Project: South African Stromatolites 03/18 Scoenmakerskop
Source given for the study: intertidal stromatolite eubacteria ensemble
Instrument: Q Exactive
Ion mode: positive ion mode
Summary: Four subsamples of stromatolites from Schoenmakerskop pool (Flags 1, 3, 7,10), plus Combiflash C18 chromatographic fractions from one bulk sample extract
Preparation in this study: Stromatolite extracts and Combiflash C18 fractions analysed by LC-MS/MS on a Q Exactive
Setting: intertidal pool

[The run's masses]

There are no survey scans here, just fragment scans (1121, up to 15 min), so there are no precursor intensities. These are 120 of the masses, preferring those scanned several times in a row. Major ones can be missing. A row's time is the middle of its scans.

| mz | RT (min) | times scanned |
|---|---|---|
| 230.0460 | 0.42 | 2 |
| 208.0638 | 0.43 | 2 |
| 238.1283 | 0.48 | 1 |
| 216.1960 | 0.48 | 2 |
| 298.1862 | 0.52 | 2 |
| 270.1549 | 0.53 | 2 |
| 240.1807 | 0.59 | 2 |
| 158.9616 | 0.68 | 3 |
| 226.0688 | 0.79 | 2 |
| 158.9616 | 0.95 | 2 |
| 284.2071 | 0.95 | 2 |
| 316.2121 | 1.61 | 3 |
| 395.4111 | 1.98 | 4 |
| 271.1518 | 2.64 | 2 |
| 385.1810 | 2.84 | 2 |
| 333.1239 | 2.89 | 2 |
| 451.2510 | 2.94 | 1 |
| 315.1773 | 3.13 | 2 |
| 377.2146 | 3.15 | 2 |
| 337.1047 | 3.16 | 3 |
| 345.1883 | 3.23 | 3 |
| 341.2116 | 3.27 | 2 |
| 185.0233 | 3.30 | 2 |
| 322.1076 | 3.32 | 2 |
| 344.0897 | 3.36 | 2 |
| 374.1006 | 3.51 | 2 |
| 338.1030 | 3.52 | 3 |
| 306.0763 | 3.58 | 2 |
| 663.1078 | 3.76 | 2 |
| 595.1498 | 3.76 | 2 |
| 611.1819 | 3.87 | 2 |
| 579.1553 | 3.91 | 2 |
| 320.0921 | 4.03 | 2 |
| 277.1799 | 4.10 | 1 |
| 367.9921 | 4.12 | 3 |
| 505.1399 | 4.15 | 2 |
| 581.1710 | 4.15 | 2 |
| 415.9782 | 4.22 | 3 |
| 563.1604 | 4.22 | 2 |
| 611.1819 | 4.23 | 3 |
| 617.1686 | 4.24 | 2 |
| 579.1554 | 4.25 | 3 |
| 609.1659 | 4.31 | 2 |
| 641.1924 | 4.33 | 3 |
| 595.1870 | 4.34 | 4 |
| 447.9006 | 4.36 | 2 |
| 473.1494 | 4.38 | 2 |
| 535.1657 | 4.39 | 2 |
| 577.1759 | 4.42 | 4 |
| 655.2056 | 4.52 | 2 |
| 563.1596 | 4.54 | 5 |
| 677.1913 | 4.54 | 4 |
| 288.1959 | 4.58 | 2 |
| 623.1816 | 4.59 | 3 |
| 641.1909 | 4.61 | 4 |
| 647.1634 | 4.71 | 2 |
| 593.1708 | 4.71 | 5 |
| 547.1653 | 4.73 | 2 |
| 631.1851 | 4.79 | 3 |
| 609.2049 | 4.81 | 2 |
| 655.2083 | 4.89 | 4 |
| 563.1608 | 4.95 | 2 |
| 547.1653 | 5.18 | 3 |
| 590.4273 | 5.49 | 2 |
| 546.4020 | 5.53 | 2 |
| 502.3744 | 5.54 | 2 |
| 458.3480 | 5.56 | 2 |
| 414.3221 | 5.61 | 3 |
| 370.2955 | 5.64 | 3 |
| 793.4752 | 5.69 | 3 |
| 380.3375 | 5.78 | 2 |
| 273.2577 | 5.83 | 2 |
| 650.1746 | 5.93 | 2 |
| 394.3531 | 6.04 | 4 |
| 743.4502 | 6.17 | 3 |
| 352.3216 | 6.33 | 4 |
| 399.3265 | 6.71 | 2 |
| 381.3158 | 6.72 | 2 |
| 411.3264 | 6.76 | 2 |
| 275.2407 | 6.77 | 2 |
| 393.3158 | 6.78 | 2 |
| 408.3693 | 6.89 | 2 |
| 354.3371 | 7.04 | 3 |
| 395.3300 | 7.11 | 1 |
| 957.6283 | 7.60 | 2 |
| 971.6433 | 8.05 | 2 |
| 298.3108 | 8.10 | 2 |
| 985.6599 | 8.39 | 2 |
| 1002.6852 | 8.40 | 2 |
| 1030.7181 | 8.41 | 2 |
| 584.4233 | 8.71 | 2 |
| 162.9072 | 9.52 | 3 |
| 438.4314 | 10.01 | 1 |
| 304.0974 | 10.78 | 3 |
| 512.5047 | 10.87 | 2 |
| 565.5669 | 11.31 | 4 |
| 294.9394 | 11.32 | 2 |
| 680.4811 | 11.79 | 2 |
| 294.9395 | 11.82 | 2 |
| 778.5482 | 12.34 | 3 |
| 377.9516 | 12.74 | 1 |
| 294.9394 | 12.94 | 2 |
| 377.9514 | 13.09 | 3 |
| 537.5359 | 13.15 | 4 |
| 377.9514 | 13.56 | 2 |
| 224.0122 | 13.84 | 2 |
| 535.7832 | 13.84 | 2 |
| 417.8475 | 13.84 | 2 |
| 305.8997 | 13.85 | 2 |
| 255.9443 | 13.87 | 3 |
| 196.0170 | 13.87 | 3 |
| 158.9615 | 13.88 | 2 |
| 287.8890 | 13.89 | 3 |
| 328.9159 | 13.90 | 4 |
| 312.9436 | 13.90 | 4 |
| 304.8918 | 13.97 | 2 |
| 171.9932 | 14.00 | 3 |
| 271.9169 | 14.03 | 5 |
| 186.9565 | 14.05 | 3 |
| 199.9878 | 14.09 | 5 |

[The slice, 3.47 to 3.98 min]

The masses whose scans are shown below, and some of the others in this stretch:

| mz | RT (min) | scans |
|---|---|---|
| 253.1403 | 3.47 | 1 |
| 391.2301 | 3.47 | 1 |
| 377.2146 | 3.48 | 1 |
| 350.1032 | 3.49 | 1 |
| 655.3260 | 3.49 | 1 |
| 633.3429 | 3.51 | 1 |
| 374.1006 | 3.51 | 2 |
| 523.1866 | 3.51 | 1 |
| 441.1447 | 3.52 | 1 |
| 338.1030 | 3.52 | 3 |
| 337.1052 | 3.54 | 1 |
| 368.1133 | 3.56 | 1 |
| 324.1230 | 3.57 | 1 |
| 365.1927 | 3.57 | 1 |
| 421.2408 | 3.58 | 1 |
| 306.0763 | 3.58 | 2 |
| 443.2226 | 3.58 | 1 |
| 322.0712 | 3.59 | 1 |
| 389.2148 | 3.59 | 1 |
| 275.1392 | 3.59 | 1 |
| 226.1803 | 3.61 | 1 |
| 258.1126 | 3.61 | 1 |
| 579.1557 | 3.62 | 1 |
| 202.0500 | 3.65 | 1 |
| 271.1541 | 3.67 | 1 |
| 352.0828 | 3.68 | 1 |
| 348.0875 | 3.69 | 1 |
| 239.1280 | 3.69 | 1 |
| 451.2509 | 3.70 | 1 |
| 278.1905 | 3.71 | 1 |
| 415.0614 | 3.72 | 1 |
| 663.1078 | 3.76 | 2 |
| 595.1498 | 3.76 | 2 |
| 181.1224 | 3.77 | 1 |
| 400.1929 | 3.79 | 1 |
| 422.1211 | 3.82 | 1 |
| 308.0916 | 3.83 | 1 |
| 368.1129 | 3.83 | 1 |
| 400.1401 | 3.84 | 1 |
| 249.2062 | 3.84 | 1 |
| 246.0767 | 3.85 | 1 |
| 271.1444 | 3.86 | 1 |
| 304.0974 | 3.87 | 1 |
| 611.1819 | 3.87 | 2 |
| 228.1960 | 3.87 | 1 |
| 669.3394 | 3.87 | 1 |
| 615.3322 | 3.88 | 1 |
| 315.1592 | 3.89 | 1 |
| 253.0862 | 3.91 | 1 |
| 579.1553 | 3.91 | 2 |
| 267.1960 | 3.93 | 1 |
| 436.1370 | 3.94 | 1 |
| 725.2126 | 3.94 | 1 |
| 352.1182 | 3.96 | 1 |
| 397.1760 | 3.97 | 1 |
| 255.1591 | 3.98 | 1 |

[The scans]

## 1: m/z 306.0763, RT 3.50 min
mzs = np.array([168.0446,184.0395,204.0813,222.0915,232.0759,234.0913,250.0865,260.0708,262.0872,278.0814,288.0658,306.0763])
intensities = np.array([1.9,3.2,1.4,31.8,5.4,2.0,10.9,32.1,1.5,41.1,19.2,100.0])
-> Composition C18H12NO4+; not identified further. Confidence 1.00.
Peak formulas, by exact mass:
  306.0763 = C18H12NO4+ precursor
  288.0658 = C18H10NO3+ (loss of H2O)
  278.0814 = C17H12NO3+ (loss of CO)
  260.0708 = C17H10NO2+ (loss of CH2O2)
  250.0865 = C16H12NO2+ (loss of C2O2)
  234.0913 = C16H12NO+ (loss of C2O3)
  232.0759 = C16H10NO+ (loss of C2H2O3)
  222.0915 = C15H12NO+ (loss of C3O3)
  184.0395 = C11H6NO2+
  168.0446 = C11H6NO+

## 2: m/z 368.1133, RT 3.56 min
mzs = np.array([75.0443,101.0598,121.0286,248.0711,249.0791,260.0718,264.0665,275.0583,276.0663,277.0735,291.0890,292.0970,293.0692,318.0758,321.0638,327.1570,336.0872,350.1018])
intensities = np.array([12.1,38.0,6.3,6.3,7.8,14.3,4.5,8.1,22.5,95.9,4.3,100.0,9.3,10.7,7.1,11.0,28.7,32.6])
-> Ion C20H18NO6+, likely [M+H]+ of C20H17NO6; structure open. Confidence 0.74.
Peak formulas, by exact mass:
  350.1018 = C20H16NO5+ (loss of H2O)
  336.0872 = C19H14NO5+ (loss of CH4O)
  318.0758 = C19H12NO4+
  292.0970 = C18H14NO3+ (loss of C2H4O3)
  277.0735 = C17H11NO3+•
  276.0663 = C17H10NO3+ (loss of C3H8O3)
  264.0665 = C16H10NO3+
  260.0718 = C17H10NO2+
  248.0711 = C16H10NO2+
  121.0286 = C7H5O2+
  101.0598 = C5H9O2+
  75.0443 = C3H7O2+

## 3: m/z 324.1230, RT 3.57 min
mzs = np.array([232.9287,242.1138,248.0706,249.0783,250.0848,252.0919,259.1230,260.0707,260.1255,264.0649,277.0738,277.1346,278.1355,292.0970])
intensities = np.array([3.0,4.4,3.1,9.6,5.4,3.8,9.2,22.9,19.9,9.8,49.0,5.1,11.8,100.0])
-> Composition C19H18NO4+; not identified further. Confidence 0.96.
Peak formulas, by exact mass:
  292.0970 = C18H14NO3+ (loss of CH4O)
  277.0738 = C17H11NO3+•
  264.0649 = C16H10NO3+ (loss of C3H8O)
  260.0707 = C17H10NO2+

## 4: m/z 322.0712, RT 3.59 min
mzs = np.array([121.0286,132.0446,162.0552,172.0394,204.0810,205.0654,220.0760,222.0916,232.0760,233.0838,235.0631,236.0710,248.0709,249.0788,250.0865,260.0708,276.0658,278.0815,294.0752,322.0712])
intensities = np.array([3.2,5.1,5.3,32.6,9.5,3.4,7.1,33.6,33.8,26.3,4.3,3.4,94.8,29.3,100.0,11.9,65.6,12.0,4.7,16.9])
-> Ion C18H12NO5+, likely [M+H]+ of C18H11NO5; structure open. Confidence 0.92.
Peak formulas, by exact mass:
  322.0712 = C18H12NO5+ precursor
  278.0815 = C17H12NO3+ (loss of CO2)
  276.0658 = C17H10NO3+ (loss of CH2O2)
  260.0708 = C17H10NO2+ (loss of CH2O3)
  250.0865 = C16H12NO2+ (loss of C2O3)
  249.0788 = C16H11NO2+•
  248.0709 = C16H10NO2+ (loss of C2H2O3)
  233.0838 = C16H11NO+•
  232.0760 = C16H10NO+ (loss of C2H2O4)
  222.0916 = C15H12NO+ (loss of C3O4)
  220.0760 = C15H10NO+
  204.0810 = C15H10N+
  172.0394 = C10H6NO2+
  132.0446 = C8H6NO+

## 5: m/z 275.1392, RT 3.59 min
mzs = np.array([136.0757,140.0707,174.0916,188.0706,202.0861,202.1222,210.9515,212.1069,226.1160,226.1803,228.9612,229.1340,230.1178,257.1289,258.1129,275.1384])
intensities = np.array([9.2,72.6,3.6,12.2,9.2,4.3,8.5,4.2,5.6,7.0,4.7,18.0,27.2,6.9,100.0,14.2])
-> Composition C15H19N2O3+; not identified further. Confidence 0.98.
Peak formulas, by exact mass:
  275.1384 = C15H19N2O3+ precursor
  258.1129 = C15H16NO3+ (loss of NH3)
  257.1289 = C15H17N2O2+ (loss of H2O)
  230.1178 = C14H16NO2+ (loss of CH3NO)
  229.1340 = C14H17N2O+ (loss of CH2O2)
  212.1069 = C14H14NO+ (loss of CH5NO2)
  202.1222 = C13H16NO+ (loss of C2H3NO2)
  202.0861 = C12H12NO2+ (loss of C3H7NO)
  188.0706 = C11H10NO2+ (loss of C4H9NO)
  140.0707 = C7H10NO2+
  136.0757 = C8H10NO+

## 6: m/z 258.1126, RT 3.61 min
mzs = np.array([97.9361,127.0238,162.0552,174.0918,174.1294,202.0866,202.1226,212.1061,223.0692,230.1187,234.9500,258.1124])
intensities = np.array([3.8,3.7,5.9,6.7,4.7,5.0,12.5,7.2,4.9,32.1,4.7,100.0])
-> Composition C15H16NO3+; not identified further. Confidence 1.00.
Peak formulas, by exact mass:
  258.1124 = C15H16NO3+ precursor
  230.1187 = C14H16NO2+ (loss of CO)
  202.1226 = C13H16NO+ (loss of C2O2)
  202.0866 = C12H12NO2+ (loss of C3H4O)
  174.0918 = C11H12NO+ (loss of C4H4O2)
  162.0552 = C9H8NO2+ (loss of C6H8O)

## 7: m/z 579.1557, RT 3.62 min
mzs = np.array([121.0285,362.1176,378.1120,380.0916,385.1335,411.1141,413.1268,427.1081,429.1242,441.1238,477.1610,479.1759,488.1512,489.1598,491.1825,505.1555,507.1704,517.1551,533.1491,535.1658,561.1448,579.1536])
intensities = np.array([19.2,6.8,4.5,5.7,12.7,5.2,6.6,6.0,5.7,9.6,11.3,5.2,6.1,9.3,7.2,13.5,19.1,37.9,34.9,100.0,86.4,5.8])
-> Ion C36H23N2O6+, likely [M+H]+ of C36H22N2O6; structure open. Confidence 0.94.
Peak formulas, by exact mass:
  579.1536 = C36H23N2O6+ precursor
  561.1448 = C36H21N2O5+ (loss of H2O)
  535.1658 = C35H23N2O4+ (loss of CO2)
  533.1491 = C35H21N2O4+ (loss of CH2O2)
  517.1551 = C35H21N2O3+ (loss of CH2O3)
  507.1704 = C34H23N2O3+ (loss of C2O3)
  505.1555 = C34H21N2O3+ (loss of C2H2O3)
  489.1598 = C34H21N2O2+ (loss of C2H2O4)
  479.1759 = C33H23N2O2+ (loss of C3O4)
  477.1610 = C33H21N2O2+
  441.1238 = C29H17N2O3+
  429.1242 = C28H17N2O3+
  427.1081 = C28H15N2O3+
  411.1141 = C28H15N2O2+
  385.1335 = C27H17N2O+
  380.0916 = C24H14NO4+
  378.1120 = C25H16NO3+
  362.1176 = C25H16NO2+
  121.0285 = C7H5O2+

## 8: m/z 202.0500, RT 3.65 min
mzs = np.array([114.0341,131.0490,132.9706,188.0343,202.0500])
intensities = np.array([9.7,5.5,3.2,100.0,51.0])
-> Ion C11H8NO3+, likely [M+H]+ of C11H7NO3; structure open. Confidence 0.73.
Chance of each structure for C11H7NO3 [M+H]+:
  methyl 3-(3-cyano-4-hydroxyphenyl)prop-2-ynoate, COC(=O)C#Cc1ccc(O)c(C#N)c1 14%
  methyl 3-(1,3-benzoxazol-5-yl)prop-2-ynoate, COC(=O)C#Cc1ccc2ocnc2c1 6%
  methyl 3-(4-cyano-3-hydroxyphenyl)prop-2-ynoate, COC(=O)C#Cc1ccc(C#N)c(O)c1 5%
  none of these 75%
Peak formulas, by exact mass:
  202.0500 = C11H8NO3+ precursor
  188.0343 = C10H6NO3+ (loss of CH2)
  131.0490 = C9H7O+ (loss of C2HNO2)

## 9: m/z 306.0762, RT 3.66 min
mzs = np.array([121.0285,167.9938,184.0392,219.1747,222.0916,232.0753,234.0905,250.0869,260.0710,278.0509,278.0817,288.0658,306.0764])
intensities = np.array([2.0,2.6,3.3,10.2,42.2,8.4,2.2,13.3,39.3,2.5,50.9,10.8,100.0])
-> Composition C18H12NO4+; not identified further. Confidence 1.00.
Peak formulas, by exact mass:
  306.0764 = C18H12NO4+ precursor
  288.0658 = C18H10NO3+ (loss of H2O)
  278.0817 = C17H12NO3+ (loss of CO)
  260.0710 = C17H10NO2+ (loss of CH2O2)
  250.0869 = C16H12NO2+ (loss of C2O2)
  232.0753 = C16H10NO+ (loss of C2H2O3)
  222.0916 = C15H12NO+ (loss of C3O3)
  184.0392 = C11H6NO2+

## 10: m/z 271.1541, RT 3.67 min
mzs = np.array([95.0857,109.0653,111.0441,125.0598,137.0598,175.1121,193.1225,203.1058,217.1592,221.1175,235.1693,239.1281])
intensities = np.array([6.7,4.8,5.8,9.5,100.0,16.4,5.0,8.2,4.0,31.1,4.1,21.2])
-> Ion C14H23O5+, likely [M+H]+ of C14H22O5; structure open. Confidence 0.87.
Peak formulas, by exact mass:
  239.1281 = C13H19O4+ (loss of CH4O)
  221.1175 = C13H17O3+
  193.1225 = C12H17O2+ (loss of C2H6O3)
  175.1121 = C12H15O+
  137.0598 = C8H9O2+
  125.0598 = C7H9O2+
  111.0441 = C6H7O2+
  109.0653 = C7H9O+
  95.0857 = C7H11+

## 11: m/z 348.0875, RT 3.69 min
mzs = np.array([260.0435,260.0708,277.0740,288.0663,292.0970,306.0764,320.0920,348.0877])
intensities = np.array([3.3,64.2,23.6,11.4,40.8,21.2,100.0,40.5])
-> Ion formula probably C20H14NO5+. Confidence 0.57.
Peak formulas, by exact mass:
  348.0877 = C20H14NO5+ precursor
  320.0920 = C19H14NO4+ (loss of CO)
  306.0764 = C18H12NO4+ (loss of C2H2O)
  292.0970 = C18H14NO3+ (loss of C2O2)
  288.0663 = C18H10NO3+ (loss of C2H4O2)
  277.0740 = C17H11NO3+•
  260.0708 = C17H10NO2+ (loss of C3H4O3)

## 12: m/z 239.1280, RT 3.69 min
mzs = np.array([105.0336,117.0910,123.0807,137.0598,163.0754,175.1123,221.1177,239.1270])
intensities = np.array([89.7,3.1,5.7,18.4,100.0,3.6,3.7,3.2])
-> Composition C13H19O4+; not identified further. Confidence 1.00. Class: Benzene and substituted derivatives.
Peak formulas, by exact mass:
  239.1270 = C13H19O4+ precursor
  163.0754 = C10H11O2+ (loss of C3H8O2)
  137.0598 = C8H9O2+
  123.0807 = C8H11O+
  105.0336 = C7H5O+

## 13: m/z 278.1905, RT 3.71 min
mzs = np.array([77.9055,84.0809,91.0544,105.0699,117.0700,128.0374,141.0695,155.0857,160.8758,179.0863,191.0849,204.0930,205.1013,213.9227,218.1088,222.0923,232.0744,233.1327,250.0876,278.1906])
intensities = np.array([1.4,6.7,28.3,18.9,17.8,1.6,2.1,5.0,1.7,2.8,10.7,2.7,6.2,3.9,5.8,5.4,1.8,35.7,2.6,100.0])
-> Composition C20H24N+; not identified further. Confidence 1.00. Class: Dibenzocycloheptenes.
Peak formulas, by exact mass:
  278.1906 = C20H24N+ precursor
  233.1327 = C18H17+ (loss of C2H7N)
  218.1088 = C17H14+•
  205.1013 = C16H13+ (loss of C4H11N)
  191.0849 = C15H11+ (loss of C5H13N)
  179.0863 = C14H11+ (loss of C6H13N)
  155.0857 = C12H11+
  141.0695 = C11H9+
  117.0700 = C9H9+
  105.0699 = C8H9+
  91.0544 = C7H7+
  84.0809 = C5H10N+

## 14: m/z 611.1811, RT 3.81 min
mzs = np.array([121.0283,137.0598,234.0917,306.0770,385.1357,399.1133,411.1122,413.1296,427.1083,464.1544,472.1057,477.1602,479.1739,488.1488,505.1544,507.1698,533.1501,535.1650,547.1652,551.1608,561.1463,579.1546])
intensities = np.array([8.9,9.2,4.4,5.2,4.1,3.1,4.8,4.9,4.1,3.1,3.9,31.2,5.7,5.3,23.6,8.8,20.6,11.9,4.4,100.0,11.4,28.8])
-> Neutral losses: CH4O to 579.1546, C2H4O2 to 551.1608.

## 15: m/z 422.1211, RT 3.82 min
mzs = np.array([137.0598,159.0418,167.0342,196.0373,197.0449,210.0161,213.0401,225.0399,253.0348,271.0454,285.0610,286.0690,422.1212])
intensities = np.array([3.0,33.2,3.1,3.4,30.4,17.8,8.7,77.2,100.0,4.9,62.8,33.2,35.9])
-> Formula candidates: C21H21NNaO7+ 0.63; C16H25NO10P+ 0.29. The first would be C21H21NO7 as [M+Na]+. If C21H21NNaO7+: fragments: 286.0690 C13H13NNaO5+, 253.0348 C11H9O7+, 225.0399 C10H9O6+, 213.0401 C9H9O6+, 197.0449 C9H9O5+, 159.0418 C8H8NaO2+.

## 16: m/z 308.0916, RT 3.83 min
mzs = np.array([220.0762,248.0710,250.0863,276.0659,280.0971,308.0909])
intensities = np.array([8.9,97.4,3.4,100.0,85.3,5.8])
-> Composition C18H14NO4+; not identified further. Confidence 1.00.
Peak formulas, by exact mass:
  308.0909 = C18H14NO4+ precursor
  280.0971 = C17H14NO3+ (loss of CO)
  276.0659 = C17H10NO3+ (loss of CH4O)
  248.0710 = C16H10NO2+ (loss of C2H4O2)
  220.0762 = C15H10NO+ (loss of C3H4O3)

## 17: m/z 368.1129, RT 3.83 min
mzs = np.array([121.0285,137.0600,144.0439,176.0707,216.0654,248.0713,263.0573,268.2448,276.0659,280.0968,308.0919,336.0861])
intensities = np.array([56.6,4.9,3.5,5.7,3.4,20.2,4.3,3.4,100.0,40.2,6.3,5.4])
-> Formula candidates: C20H18NO6+ 0.87. The first would be C20H17NO6 as [M+H]+. If C20H18NO6+: fragments: 336.0861 C19H14NO5+, 308.0919 C18H14NO4+, 280.0968 C17H14NO3+, 276.0659 C17H10NO3+, 248.0713 C16H10NO2+, 176.0707 C10H10NO2+, 137.0600 C8H9O2+, 121.0285 C7H5O2+.

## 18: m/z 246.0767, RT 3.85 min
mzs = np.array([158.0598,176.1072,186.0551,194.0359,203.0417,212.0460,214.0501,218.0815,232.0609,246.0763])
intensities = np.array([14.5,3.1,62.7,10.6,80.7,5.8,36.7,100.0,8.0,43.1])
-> Ion formula probably C13H12NO4+. Confidence 0.81.
Peak formulas, by exact mass:
  246.0763 = C13H12NO4+ precursor
  232.0609 = C12H10NO4+ (loss of CH2)
  218.0815 = C12H12NO3+ (loss of CO)
  214.0501 = C12H8NO3+ (loss of CH4O)
  186.0551 = C11H8NO2+ (loss of C2H4O2)
  158.0598 = C10H8NO+ (loss of C3H4O3)

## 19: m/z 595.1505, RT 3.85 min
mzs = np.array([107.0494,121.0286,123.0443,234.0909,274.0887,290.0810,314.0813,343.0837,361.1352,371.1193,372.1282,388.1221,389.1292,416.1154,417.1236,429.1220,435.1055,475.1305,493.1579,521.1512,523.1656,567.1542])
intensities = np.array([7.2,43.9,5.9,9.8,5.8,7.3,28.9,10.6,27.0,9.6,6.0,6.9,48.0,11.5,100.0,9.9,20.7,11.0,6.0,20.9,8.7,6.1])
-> Neutral losses: C2H2O3 to 521.1512. By mass alone: 123.0443 C7H7O2+, 107.0494 C7H7O+.

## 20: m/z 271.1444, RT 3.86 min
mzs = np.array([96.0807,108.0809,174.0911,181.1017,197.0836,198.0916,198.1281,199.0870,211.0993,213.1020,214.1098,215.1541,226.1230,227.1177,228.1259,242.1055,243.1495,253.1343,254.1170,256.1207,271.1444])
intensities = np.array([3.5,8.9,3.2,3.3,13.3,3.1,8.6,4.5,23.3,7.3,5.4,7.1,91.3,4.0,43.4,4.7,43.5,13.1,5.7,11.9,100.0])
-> Ion C16H19N2O2+, likely [M+H]+ of C16H18N2O2; structure open. Confidence 0.92.
Peak formulas, by exact mass:
  271.1444 = C16H19N2O2+ precursor
  256.1207 = C15H16N2O2+•
  254.1170 = C16H16NO2+ (loss of NH3)
  253.1343 = C16H17N2O+ (loss of H2O)
  243.1495 = C15H19N2O+ (loss of CO)
  228.1259 = C14H16N2O+•
  227.1177 = C14H15N2O+ (loss of C2H4O)
  226.1230 = C15H16NO+ (loss of CH3NO)
  215.1541 = C14H19N2+ (loss of C2O2)
  211.0993 = C14H13NO+•
  199.0870 = C12H11N2O+ (loss of C4H8O)
  198.1281 = C14H16N+ (loss of C2H3NO2)
  197.0836 = C13H11NO+•
  108.0809 = C7H10N+

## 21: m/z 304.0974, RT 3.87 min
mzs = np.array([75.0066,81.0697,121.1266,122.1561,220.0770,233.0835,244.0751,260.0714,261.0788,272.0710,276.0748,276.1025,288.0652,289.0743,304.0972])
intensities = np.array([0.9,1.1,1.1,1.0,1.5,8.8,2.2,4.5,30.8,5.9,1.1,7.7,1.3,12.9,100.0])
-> Composition C19H14NO3+; not identified further. Confidence 1.00.
Peak formulas, by exact mass:
  304.0972 = C19H14NO3+ precursor
  289.0743 = C18H11NO3+•
  288.0652 = C18H10NO3+ (loss of CH4)
  276.1025 = C18H14NO2+ (loss of CO)
  272.0710 = C18H10NO2+ (loss of CH4O)
  261.0788 = C17H11NO2+•
  260.0714 = C17H10NO2+ (loss of C2H4O)
  244.0751 = C17H10NO+ (loss of C2H4O2)
  233.0835 = C16H11NO+•

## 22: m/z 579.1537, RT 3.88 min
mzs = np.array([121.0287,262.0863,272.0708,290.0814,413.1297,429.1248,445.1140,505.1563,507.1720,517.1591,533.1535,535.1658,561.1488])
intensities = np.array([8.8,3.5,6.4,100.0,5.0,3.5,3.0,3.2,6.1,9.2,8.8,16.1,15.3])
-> Ion formula probably C36H23N2O6+. A better scan would help confirm this. Confidence 0.85.
Peak formulas, by exact mass:
  535.1658 = C35H23N2O4+ (loss of CO2)
  507.1720 = C34H23N2O3+ (loss of C2O3)
  413.1297 = C28H17N2O2+
  290.0814 = C18H12NO3+
  272.0708 = C18H10NO2+
  121.0287 = C7H5O2+

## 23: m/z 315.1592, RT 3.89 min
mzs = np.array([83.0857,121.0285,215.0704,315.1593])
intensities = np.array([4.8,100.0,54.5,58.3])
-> Composition C19H23O4+; not identified further. Confidence 1.00. Class: Benzene and substituted derivatives.
Peak formulas, by exact mass:
  315.1593 = C19H23O4+ precursor
  215.0704 = C13H11O3+
  121.0285 = C7H5O2+
  83.0857 = C6H11+

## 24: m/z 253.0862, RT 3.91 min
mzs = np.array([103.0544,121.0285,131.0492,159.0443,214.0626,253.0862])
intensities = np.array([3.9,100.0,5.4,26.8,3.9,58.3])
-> Composition C16H13O3+; not identified further. Confidence 1.00. Class: Benzene and substituted derivatives.
Peak formulas, by exact mass:
  253.0862 = C16H13O3+ precursor
  159.0443 = C10H7O2+ (loss of C6H6O)
  131.0492 = C9H7O+
  121.0285 = C7H5O2+

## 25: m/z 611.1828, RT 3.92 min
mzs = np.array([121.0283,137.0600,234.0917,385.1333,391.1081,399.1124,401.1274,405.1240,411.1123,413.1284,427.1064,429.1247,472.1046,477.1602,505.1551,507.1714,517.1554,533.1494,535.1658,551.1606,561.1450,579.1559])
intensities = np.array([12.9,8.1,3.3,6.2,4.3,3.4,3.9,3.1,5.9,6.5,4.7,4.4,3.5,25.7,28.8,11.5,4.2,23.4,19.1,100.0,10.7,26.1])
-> Formula only (level 4): ion C24H35O18+; adduct uncertain.
Peak formulas, by exact mass:
  579.1559 = C23H31O17+ (loss of CH4O)
  561.1450 = C23H29O16+
  551.1606 = C22H31O16+ (loss of C2H4O2)
  535.1658 = C22H31O15+ (loss of C2H4O3)
  533.1494 = C22H29O15+ (loss of C2H6O3)
  517.1554 = C22H29O14+ (loss of C2H6O4)
  507.1714 = C21H31O14+
  505.1551 = C21H29O14+
  477.1602 = C20H29O13+
  429.1247 = C15H25O14+
  413.1284 = C15H25O13+
  411.1123 = C15H23O13+
  391.1081 = C12H23O14+
  385.1333 = C14H25O12+
  137.0600 = C8H9O2+
  121.0283 = C7H5O2+

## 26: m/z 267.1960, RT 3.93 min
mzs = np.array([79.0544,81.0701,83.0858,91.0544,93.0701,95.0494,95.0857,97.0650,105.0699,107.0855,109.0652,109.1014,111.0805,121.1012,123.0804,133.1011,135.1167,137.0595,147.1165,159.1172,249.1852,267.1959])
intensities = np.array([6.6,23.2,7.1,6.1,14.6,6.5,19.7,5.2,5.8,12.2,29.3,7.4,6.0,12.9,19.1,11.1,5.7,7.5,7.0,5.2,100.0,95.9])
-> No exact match. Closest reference: FA 18:2;O3 ([M+H-2H2O]+ 293.2111), shifted by -26.0157 (-C2H2). That gives C16H27O3+. Treat the relationship as a lead only.
Peak formulas, by exact mass:
  267.1959 = C16H27O3+ precursor
  249.1852 = C16H25O2+ (loss of H2O)
  147.1165 = C11H15+
  135.1167 = C10H15+
  133.1011 = C10H13+
  123.0804 = C8H11O+
  121.1012 = C9H13+
  111.0805 = C7H11O+
  109.1014 = C8H13+
  109.0652 = C7H9O+
  107.0855 = C8H11+
  105.0699 = C8H9+
  97.0650 = C6H9O+
  95.0857 = C7H11+
  95.0494 = C6H7O+
  93.0701 = C7H9+
  91.0544 = C7H7+
  83.0858 = C6H11+
  81.0701 = C6H9+
  79.0544 = C6H7+

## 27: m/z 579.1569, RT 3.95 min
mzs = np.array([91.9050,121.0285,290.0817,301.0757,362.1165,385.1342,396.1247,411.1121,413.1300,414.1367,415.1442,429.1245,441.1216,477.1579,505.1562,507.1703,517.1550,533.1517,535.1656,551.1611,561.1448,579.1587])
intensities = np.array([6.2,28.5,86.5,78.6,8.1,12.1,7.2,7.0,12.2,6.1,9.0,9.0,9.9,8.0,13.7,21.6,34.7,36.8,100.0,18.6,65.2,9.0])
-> Composition C36H23N2O6+; not identified further. Confidence 0.94.
Peak formulas, by exact mass:
  579.1587 = C36H23N2O6+ precursor
  561.1448 = C36H21N2O5+ (loss of H2O)
  551.1611 = C35H23N2O5+ (loss of CO)
  535.1656 = C35H23N2O4+ (loss of CO2)
  533.1517 = C35H21N2O4+ (loss of CH2O2)
  517.1550 = C35H21N2O3+ (loss of CH2O3)
  507.1703 = C34H23N2O3+ (loss of C2O3)
  505.1562 = C34H21N2O3+ (loss of C2H2O3)
  429.1245 = C28H17N2O3+
  415.1442 = C28H19N2O2+
  413.1300 = C28H17N2O2+
  411.1121 = C28H15N2O2+
  385.1342 = C27H17N2O+
  362.1165 = C25H16NO2+
  290.0817 = C18H12NO3+
  121.0285 = C7H5O2+

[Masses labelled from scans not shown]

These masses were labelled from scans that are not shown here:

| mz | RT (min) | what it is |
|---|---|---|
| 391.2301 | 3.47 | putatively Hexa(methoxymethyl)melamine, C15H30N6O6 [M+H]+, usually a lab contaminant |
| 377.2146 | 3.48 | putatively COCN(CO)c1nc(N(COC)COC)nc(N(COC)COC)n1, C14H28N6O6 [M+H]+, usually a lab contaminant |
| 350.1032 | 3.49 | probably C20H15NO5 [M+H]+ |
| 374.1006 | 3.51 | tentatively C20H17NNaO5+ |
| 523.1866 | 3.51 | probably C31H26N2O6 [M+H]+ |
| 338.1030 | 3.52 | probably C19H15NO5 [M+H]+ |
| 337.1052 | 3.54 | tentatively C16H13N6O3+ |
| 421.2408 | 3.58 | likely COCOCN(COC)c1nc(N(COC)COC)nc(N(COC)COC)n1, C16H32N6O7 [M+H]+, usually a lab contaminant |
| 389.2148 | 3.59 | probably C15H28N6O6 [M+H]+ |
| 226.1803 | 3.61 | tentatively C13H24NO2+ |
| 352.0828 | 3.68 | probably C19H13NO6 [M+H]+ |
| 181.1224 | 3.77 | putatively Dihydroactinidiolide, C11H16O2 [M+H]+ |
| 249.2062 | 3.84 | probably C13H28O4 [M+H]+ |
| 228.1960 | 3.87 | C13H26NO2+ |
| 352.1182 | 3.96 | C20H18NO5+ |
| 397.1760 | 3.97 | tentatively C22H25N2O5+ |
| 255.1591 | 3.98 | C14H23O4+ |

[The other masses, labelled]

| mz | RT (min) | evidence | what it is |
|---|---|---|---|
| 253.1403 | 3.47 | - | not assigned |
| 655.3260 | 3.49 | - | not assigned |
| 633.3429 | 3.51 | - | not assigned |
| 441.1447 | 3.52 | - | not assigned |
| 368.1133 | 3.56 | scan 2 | probably C20H17NO6 [M+H]+ |
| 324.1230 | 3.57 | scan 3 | C19H18NO4+ |
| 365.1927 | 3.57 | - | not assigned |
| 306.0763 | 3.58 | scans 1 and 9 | C18H12NO4+ |
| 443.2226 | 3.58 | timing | probably [M+Na]+ of the molecule that gives 421.2408 (likely COCOCN(COC)c1nc(N(COC)COC)nc(N(COC)COC)n1), usually a lab contaminant |
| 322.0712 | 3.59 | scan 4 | probably C18H11NO5 [M+H]+ |
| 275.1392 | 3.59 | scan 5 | C15H19N2O3+ |
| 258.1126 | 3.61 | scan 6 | C15H16NO3+ |
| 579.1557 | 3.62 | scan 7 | probably C36H22N2O6 [M+H]+ |
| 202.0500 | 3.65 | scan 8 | probably C11H7NO3 [M+H]+ |
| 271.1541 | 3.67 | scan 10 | probably C14H22O5 [M+H]+ |
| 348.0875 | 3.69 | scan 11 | tentatively C20H14NO5+ |
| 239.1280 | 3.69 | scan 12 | C13H19O4+ |
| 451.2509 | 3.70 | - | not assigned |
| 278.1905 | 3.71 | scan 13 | C20H24N+ |
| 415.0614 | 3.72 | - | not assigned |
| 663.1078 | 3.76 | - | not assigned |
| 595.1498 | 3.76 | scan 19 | not assigned |
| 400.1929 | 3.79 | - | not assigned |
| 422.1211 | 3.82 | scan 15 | not assigned |
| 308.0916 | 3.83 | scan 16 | C18H14NO4+ |
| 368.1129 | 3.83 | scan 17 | not assigned |
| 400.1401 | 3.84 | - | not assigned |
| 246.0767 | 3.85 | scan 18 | tentatively C13H12NO4+ |
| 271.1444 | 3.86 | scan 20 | probably C16H18N2O2 [M+H]+ |
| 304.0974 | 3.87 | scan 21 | C19H14NO3+ |
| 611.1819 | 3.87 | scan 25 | C24H35O18+ |
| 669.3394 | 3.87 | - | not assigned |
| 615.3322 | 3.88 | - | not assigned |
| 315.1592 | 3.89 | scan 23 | C19H23O4+ |
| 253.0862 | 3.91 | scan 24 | C16H13O3+ |
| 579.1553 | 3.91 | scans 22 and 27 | tentatively C36H23N2O6+ |
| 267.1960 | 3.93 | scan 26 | C16H27O3+ |
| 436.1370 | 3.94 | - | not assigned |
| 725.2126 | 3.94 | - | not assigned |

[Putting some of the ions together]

- At 3.58 min, 2 masses probably come from one molecule, likely COCOCN(COC)c1nc(N(COC)COC)nc(N(COC)COC)n1 (C16H32N6O7), usually a lab contaminant: 421.2408 [M+H]+ and 443.2226 [M+Na]+.